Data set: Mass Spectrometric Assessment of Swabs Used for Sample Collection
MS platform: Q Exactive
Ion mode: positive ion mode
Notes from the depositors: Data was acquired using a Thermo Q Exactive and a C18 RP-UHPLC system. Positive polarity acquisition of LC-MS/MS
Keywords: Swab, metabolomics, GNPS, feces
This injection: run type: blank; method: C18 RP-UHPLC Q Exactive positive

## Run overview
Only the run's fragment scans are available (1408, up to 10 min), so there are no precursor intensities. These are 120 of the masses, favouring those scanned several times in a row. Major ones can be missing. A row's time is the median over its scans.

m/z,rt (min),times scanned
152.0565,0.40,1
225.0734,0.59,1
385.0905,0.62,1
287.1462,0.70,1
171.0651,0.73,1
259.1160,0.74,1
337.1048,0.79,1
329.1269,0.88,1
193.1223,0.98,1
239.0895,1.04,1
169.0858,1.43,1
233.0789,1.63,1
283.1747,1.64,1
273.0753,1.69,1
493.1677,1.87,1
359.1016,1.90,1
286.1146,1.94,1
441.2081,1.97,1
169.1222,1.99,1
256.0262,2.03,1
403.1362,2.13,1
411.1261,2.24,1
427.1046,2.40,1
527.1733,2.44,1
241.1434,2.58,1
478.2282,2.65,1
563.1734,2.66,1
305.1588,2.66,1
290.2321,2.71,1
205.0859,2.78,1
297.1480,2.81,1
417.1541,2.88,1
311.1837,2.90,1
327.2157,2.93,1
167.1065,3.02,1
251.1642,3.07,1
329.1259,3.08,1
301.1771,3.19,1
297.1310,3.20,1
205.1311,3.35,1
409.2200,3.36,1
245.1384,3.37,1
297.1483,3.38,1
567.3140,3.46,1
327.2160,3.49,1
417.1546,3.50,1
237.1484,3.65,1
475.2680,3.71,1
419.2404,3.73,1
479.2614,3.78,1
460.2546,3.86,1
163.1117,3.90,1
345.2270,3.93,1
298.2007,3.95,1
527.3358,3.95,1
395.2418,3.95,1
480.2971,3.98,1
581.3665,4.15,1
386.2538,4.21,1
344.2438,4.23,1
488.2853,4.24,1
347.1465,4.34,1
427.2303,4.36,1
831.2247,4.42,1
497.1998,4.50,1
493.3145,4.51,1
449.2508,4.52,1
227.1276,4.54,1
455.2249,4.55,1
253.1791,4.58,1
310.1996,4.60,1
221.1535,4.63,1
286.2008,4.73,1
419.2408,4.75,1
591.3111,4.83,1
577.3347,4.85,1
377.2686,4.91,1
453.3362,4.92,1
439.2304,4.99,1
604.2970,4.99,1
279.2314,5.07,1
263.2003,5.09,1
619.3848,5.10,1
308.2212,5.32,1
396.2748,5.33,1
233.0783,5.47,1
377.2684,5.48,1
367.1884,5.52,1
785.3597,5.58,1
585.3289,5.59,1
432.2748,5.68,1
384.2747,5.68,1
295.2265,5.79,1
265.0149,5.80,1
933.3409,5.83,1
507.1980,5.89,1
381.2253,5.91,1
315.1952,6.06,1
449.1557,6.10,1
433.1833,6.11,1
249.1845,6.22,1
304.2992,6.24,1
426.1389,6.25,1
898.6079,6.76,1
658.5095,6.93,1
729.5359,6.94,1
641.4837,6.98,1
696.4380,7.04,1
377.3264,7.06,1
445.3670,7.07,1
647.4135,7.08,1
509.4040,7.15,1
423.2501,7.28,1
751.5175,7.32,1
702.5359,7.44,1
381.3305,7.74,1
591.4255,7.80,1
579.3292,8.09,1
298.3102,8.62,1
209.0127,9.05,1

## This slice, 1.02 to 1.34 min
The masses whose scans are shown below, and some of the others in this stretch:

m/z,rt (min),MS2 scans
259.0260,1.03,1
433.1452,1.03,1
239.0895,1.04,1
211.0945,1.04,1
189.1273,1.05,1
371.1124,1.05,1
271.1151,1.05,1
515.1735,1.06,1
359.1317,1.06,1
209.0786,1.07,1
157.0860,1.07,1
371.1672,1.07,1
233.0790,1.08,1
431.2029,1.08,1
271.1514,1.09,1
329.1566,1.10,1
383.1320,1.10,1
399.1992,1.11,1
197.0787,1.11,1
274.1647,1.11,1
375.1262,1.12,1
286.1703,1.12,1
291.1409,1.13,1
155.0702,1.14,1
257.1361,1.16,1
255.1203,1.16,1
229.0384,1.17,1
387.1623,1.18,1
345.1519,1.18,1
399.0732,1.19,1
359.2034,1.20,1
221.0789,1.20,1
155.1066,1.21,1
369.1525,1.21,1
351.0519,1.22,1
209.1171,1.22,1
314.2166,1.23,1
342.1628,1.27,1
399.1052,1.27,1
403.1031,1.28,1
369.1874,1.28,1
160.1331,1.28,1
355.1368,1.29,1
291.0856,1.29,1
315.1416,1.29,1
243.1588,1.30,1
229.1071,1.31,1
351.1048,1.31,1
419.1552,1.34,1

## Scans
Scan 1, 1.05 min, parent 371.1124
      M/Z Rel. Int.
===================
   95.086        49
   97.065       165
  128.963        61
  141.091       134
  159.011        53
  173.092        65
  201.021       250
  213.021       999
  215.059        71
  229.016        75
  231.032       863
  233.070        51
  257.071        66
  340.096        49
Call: Small ions: 173.092 C7H13N2O3+, 141.091 C8H13O2+, 97.065 C6H9O+. Tentative formulas, best first: C13H19N6O5S+ 0.14.

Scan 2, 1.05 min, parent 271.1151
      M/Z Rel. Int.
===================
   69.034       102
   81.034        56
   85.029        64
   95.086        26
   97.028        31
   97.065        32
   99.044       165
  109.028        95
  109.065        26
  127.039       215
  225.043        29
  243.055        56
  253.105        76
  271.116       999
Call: Ion formula probably C11H20NaO6+. This ion alone may not settle the call. Estimated probability 0.67.
Peak formulas, by exact mass: m/z 271.116 C11H20NaO6+ precursor | m/z 253.105 C11H18NaO5+ loss of H2O | m/z 127.039 C6H7O3+ | m/z 109.065 C7H9O+ | m/z 109.028 C6H5O2+ | m/z 99.044 C5H7O2+ | m/z 97.065 C6H9O+ | m/z 97.028 C5H5O2+ | m/z 95.086 C7H11+ | m/z 85.029 C4H5O2+ | m/z 81.034 C5H5O+ | m/z 69.034 C4H5O+

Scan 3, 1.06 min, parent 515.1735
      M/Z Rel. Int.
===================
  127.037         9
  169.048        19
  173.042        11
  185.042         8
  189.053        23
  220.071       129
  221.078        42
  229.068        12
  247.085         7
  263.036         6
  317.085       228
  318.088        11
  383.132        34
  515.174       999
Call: Ion C21H32NaO13+, likely [M+Na]+ of C21H32O13; structure open. Estimated probability 0.82. Class: Organooxygen compounds.
Peak formulas, by exact mass: m/z 515.174 C21H32NaO13+ precursor | m/z 383.132 C16H24NaO9+ | m/z 317.085 C11H18NaO9+ | m/z 229.068 C8H14NaO6+ | m/z 221.078 C10H14NaO4+ | m/z 220.071 C10H13NaO4+• | m/z 189.053 C9H10NaO3+ | m/z 173.042 C5H10NaO5+ | m/z 169.048 C6H10NaO4+ | m/z 127.037 C4H8NaO3+

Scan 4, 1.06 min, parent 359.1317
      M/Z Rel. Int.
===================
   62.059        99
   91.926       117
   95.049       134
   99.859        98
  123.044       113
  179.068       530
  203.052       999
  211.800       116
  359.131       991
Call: Neutral losses: C6H12O6 to 179.068. Small ions: 123.044 C7H7O2+, 95.049 C6H7O+. Tentative formulas, best first: C14H24NaO9+ 0.11.

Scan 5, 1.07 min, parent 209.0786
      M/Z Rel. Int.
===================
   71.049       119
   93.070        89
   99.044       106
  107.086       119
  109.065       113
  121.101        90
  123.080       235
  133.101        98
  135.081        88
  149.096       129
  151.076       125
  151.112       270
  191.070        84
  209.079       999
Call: Ion formula probably C9H14NaO4+. A better scan would help confirm this. Estimated probability 0.72.
Peak formulas, by exact mass: m/z 209.079 C9H14NaO4+ precursor | m/z 151.076 C9H11O2+ | m/z 109.065 C7H9O+ | m/z 107.086 C8H11+ | m/z 99.044 C5H7O2+ | m/z 93.070 C7H9+ | m/z 71.049 C4H7O+

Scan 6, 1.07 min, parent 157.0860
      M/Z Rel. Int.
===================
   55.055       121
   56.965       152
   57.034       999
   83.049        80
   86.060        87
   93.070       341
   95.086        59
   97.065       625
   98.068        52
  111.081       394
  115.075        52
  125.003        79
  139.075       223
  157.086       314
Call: The ion is C8H13O3+. Estimated probability 1.00.
Peak formulas, by exact mass: m/z 157.086 C8H13O3+ precursor | m/z 139.075 C8H11O2+ loss of H2O | m/z 115.075 C6H11O2+ loss of C2H2O | m/z 111.081 C7H11O+ loss of CH2O2 | m/z 97.065 C6H9O+ loss of C2H4O2 | m/z 95.086 C7H11+ loss of CH2O3 | m/z 93.070 C7H9+ loss of CH2O2 + H2O | m/z 83.049 C5H7O+ loss of C3H6O2 | m/z 57.034 C3H5O+ | m/z 55.055 C4H7+

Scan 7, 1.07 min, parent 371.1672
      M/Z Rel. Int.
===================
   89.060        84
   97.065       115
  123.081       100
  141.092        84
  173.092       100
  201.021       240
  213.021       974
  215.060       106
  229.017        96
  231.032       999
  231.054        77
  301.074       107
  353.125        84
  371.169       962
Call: Small ions: 173.092 C7H13N2O3+, 141.092 C8H13O2+, 97.065 C6H9O+, 89.060 C4H9O2+.

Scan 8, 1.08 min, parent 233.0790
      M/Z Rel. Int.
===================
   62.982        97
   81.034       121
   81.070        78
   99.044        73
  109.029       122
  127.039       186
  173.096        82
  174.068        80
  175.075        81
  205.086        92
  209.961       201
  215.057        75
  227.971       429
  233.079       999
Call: Ion formula probably C11H14NaO4+. A better scan would help confirm this. Estimated probability 0.57.
Peak formulas, by exact mass: m/z 233.079 C11H14NaO4+ precursor | m/z 175.075 C11H11O2+ | m/z 174.068 C11H10O2+• | m/z 127.039 C6H7O3+ | m/z 109.029 C6H5O2+ | m/z 99.044 C5H7O2+ | m/z 81.070 C6H9+ | m/z 81.034 C5H5O+
Structure candidates for C11H14O4 [M+Na]+, most likely first: Dimethyl carbate, COC(=O)C1C2C=CC(C2)C1C(=O)OC, p=26% | something else, p=74%

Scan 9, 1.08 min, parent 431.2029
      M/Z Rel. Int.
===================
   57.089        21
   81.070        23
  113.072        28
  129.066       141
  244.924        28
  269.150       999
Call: Neutral losses: C6H10O5 to 269.150. Small ions: 129.066 C5H9N2O2+. Tentative formulas, best first: C19H31N2O9+ 0.18.

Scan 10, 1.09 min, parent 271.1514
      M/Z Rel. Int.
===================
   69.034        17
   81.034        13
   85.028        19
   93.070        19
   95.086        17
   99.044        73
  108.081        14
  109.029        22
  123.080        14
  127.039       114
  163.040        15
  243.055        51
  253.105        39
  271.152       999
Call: Small ions: 108.081 C7H10N+, 95.086 C7H11+, 93.070 C7H9+, 69.034 C4H5O+.

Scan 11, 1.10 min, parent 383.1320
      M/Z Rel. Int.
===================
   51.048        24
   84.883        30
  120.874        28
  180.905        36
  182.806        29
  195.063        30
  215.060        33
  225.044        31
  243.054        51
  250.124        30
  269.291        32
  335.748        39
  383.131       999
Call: Ion formula probably C16H24NaO9+. A better scan would help confirm this.

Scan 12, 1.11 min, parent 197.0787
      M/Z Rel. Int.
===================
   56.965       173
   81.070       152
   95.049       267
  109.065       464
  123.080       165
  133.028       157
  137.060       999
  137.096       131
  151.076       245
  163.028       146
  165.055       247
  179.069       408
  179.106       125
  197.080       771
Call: Ion formula probably C8H14NaO4+. This ion alone may not settle the call. Estimated probability 0.64.
Peak formulas, by exact mass: m/z 197.080 C8H14NaO4+ precursor | m/z 137.060 C8H9O2+ | m/z 109.065 C7H9O+ | m/z 95.049 C6H7O+ | m/z 81.070 C6H9+

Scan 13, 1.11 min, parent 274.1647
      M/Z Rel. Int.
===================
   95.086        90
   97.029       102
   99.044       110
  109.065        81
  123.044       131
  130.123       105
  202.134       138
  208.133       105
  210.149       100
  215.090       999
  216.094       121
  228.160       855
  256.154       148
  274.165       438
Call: The ion is C13H24NO5+. Estimated probability 0.99.
Peak formulas, by exact mass: m/z 274.165 C13H24NO5+ precursor | m/z 256.154 C13H22NO4+ loss of H2O | m/z 228.160 C12H22NO3+ loss of CH2O2 | m/z 210.149 C12H20NO2+ loss of CH2O2 + H2O | m/z 208.133 C12H18NO2+ | m/z 130.123 C7H16NO+ | m/z 123.044 C7H7O2+ | m/z 109.065 C7H9O+ | m/z 99.044 C5H7O2+ | m/z 97.029 C5H5O2+ | m/z 95.086 C7H11+

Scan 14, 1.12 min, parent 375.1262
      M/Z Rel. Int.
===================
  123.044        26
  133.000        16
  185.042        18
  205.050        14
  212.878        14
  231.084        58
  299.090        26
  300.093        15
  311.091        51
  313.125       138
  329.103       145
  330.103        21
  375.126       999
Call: Ion formula probably C14H24NaO10+. This ion alone may not settle the call.

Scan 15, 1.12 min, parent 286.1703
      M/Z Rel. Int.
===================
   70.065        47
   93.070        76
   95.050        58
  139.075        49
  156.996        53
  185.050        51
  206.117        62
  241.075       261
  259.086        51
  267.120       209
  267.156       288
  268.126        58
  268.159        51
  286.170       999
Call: Small ions: 95.050 C6H7O+, 70.065 C4H8N+. Often a marker: 70.065 (proline immonium); isomers are possible.

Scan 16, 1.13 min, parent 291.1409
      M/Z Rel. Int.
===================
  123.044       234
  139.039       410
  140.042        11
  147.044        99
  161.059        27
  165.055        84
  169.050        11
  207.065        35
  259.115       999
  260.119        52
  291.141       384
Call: Ion formula probably C11H24NaO7+. This ion alone may not settle the call. Estimated probability 0.57.
Peak formulas, by exact mass: m/z 291.141 C11H24NaO7+ precursor | m/z 259.115 C10H20NaO6+ loss of CH4O | m/z 139.039 C7H7O3+ | m/z 123.044 C7H7O2+

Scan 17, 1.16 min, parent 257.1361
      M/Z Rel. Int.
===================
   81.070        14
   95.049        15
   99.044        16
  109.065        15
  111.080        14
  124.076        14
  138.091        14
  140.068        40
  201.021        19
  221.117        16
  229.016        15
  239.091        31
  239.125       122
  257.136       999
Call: Neutral losses: H2O to 239.125. Small ions: 138.091 C8H12NO+, 124.076 C7H10NO+, 81.070 C6H9+.

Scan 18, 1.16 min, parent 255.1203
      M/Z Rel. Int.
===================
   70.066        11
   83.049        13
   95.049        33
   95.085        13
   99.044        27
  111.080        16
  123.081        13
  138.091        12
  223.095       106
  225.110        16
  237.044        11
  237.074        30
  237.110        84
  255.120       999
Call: Neutral losses: H2O to 237.110, CH2O to 225.110, CH4O to 223.095. Small ions: 138.091 C8H12NO+, 111.080 C7H11O+, 99.044 C5H7O2+, 95.085 C7H11+, 83.049 C5H7O+, 70.066 C4H8N+.

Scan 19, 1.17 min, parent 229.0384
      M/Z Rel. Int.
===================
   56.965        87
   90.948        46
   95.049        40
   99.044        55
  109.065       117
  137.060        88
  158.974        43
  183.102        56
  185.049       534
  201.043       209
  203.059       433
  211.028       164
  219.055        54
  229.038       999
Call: Likely metal adduct ion. Estimated probability 0.72.

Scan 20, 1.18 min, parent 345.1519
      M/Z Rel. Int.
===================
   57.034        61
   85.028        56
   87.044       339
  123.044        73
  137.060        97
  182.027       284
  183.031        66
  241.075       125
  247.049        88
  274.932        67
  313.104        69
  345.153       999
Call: Small ions: 137.060 C8H9O2+, 123.044 C7H7O2+, 87.044 C4H7O2+, 85.028 C4H5O2+, 57.034 C3H5O+.

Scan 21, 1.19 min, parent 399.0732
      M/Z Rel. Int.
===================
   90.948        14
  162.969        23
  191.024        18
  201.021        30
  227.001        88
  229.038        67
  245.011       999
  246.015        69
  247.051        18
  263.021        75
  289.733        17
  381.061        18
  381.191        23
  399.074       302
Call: Tentative formulas, best first: C19H16N2O6P+ 0.08.

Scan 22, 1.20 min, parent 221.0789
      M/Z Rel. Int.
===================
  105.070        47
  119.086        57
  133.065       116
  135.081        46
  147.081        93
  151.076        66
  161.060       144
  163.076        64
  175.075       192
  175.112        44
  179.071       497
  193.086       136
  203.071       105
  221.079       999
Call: Ion formula probably C10H14NaO4+. This ion alone may not settle the call. Estimated probability 0.76.
Peak formulas, by exact mass: m/z 221.079 C10H14NaO4+ precursor | m/z 179.071 C10H11O3+ | m/z 163.076 C10H11O2+ | m/z 161.060 C10H9O2+ | m/z 151.076 C9H11O2+ loss of CH3NaO2 | m/z 147.081 C10H11O+ | m/z 133.065 C9H9O+ | m/z 119.086 C9H11+ | m/z 105.070 C8H9+

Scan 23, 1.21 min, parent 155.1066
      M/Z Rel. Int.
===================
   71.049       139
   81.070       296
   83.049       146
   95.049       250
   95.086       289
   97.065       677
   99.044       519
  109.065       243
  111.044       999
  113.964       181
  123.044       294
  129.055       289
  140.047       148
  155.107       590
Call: Ion C9H15O2+, likely [M+H]+ of C9H14O2; structure open. Estimated probability 0.94.
Peak formulas, by exact mass: m/z 155.107 C9H15O2+ precursor | m/z 111.044 C6H7O2+ loss of C3H8 | m/z 109.065 C7H9O+ loss of C2H6O | m/z 99.044 C5H7O2+ loss of C4H8 | m/z 97.065 C6H9O+ loss of C3H6O | m/z 95.086 C7H11+ loss of C2H4O2 | m/z 95.049 C6H7O+ loss of C3H8O | m/z 83.049 C5H7O+ loss of C4H8O | m/z 81.070 C6H9+ loss of C3H6O2 | m/z 71.049 C4H7O+ loss of C5H8O

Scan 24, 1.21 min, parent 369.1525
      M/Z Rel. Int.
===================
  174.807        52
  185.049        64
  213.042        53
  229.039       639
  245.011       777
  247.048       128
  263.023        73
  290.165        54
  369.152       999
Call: Ion formula probably C16H26NaO8+. This ion alone may not settle the call.

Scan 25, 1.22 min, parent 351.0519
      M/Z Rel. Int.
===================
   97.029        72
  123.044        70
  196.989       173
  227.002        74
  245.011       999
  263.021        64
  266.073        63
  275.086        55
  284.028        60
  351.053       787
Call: Small ions: 123.044 C7H7O2+, 97.029 C5H5O2+.

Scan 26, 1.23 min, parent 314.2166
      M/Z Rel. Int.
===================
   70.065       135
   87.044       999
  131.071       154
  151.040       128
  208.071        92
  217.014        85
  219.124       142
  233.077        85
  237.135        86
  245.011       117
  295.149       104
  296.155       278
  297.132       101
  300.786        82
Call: Small ions: 87.044 C4H7O2+, 70.065 C4H8N+.

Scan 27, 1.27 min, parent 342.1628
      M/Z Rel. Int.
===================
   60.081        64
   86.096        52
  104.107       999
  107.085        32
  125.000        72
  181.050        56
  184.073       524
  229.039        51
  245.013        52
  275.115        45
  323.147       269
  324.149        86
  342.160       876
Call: Small ions: 104.107 C5H14NO+, 86.096 C5H12N+, 60.081 C3H10N+. Often a marker: 104.107 (choline); isomers are possible.

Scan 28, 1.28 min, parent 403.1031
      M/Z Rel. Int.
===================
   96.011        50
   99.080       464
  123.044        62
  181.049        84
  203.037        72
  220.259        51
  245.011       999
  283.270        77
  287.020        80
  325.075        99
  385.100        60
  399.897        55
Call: Small ions: 123.044 C7H7O2+, 99.080 C6H11O+. Tentative formulas, best first: C15H24NaO9S+ 0.19.

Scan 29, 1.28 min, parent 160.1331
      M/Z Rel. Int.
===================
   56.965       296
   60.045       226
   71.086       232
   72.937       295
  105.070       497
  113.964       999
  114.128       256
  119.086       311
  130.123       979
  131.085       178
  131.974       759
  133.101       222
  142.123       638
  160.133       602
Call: Ion formula probably C8H18NO2+. The call may need more than this one scan. Some main peaks are unassigned, so the spectrum may be mixed.

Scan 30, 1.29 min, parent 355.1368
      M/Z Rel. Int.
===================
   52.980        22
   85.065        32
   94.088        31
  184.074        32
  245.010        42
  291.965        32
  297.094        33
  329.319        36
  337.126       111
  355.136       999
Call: Neutral losses: H2O to 337.126. Small ions: 85.065 C5H9O+.

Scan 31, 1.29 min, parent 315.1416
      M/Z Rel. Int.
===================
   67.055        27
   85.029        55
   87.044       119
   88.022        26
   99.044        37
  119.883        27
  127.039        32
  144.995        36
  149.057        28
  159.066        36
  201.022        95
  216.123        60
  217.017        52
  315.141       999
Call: Ion formula probably C13H24NaO7+. This ion alone may not settle the call.

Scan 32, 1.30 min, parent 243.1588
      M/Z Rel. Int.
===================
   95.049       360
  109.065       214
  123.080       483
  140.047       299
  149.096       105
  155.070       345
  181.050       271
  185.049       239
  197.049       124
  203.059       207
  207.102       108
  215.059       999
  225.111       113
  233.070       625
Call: Ion C13H23O4+, likely [M+H]+ of C13H22O4; structure open.

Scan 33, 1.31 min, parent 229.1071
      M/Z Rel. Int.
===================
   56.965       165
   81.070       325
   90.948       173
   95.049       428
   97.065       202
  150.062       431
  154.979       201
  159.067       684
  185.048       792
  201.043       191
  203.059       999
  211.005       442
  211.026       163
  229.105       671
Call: Ion formula probably C11H17O5+. This ion alone may not settle the call.

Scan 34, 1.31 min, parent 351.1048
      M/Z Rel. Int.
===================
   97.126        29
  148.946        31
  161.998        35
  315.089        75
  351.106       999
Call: Ion formula probably C15H20NaO8+. A better scan would help confirm this.

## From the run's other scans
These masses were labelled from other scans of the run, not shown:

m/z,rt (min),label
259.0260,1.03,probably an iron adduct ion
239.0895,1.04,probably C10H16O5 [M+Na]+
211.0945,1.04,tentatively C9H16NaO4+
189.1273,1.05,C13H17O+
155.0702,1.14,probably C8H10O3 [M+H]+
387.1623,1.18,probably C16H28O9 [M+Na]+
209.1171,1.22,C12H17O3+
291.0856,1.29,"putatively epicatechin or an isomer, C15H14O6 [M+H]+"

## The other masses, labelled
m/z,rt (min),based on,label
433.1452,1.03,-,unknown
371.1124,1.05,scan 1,unknown
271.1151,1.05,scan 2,tentatively C11H20NaO6+
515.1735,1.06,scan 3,probably C21H32O13 [M+Na]+
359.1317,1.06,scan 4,unknown
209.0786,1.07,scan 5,tentatively C9H14NaO4+
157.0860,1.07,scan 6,C8H13O3+
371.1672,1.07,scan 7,unknown
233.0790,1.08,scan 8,tentatively C11H14NaO4+
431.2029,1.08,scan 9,unknown
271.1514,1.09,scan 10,unknown
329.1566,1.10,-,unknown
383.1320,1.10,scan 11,tentatively C16H24NaO9+
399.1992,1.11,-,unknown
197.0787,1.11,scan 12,tentatively C8H14NaO4+
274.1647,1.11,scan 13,C13H24NO5+
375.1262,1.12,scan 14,tentatively C14H24NaO10+
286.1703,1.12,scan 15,unknown
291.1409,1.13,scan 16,tentatively C11H24NaO7+
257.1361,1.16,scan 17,unknown
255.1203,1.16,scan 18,unknown
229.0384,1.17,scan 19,probably a metal adduct ion
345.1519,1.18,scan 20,unknown
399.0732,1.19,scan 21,unknown
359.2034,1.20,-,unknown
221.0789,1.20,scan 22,tentatively C10H14NaO4+
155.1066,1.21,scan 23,probably C9H14O2 [M+H]+
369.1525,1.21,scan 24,tentatively C16H26NaO8+
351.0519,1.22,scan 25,unknown
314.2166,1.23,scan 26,unknown
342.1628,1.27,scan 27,unknown
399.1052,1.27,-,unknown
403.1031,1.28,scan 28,unknown
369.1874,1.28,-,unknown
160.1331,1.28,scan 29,tentatively C8H18NO2+ (the spectrum may be mixed)
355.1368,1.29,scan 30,unknown
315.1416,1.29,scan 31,tentatively C13H24NaO7+
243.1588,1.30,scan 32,probably C13H22O4 [M+H]+
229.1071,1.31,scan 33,tentatively C11H17O5+
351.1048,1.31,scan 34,tentatively C15H20NaO8+
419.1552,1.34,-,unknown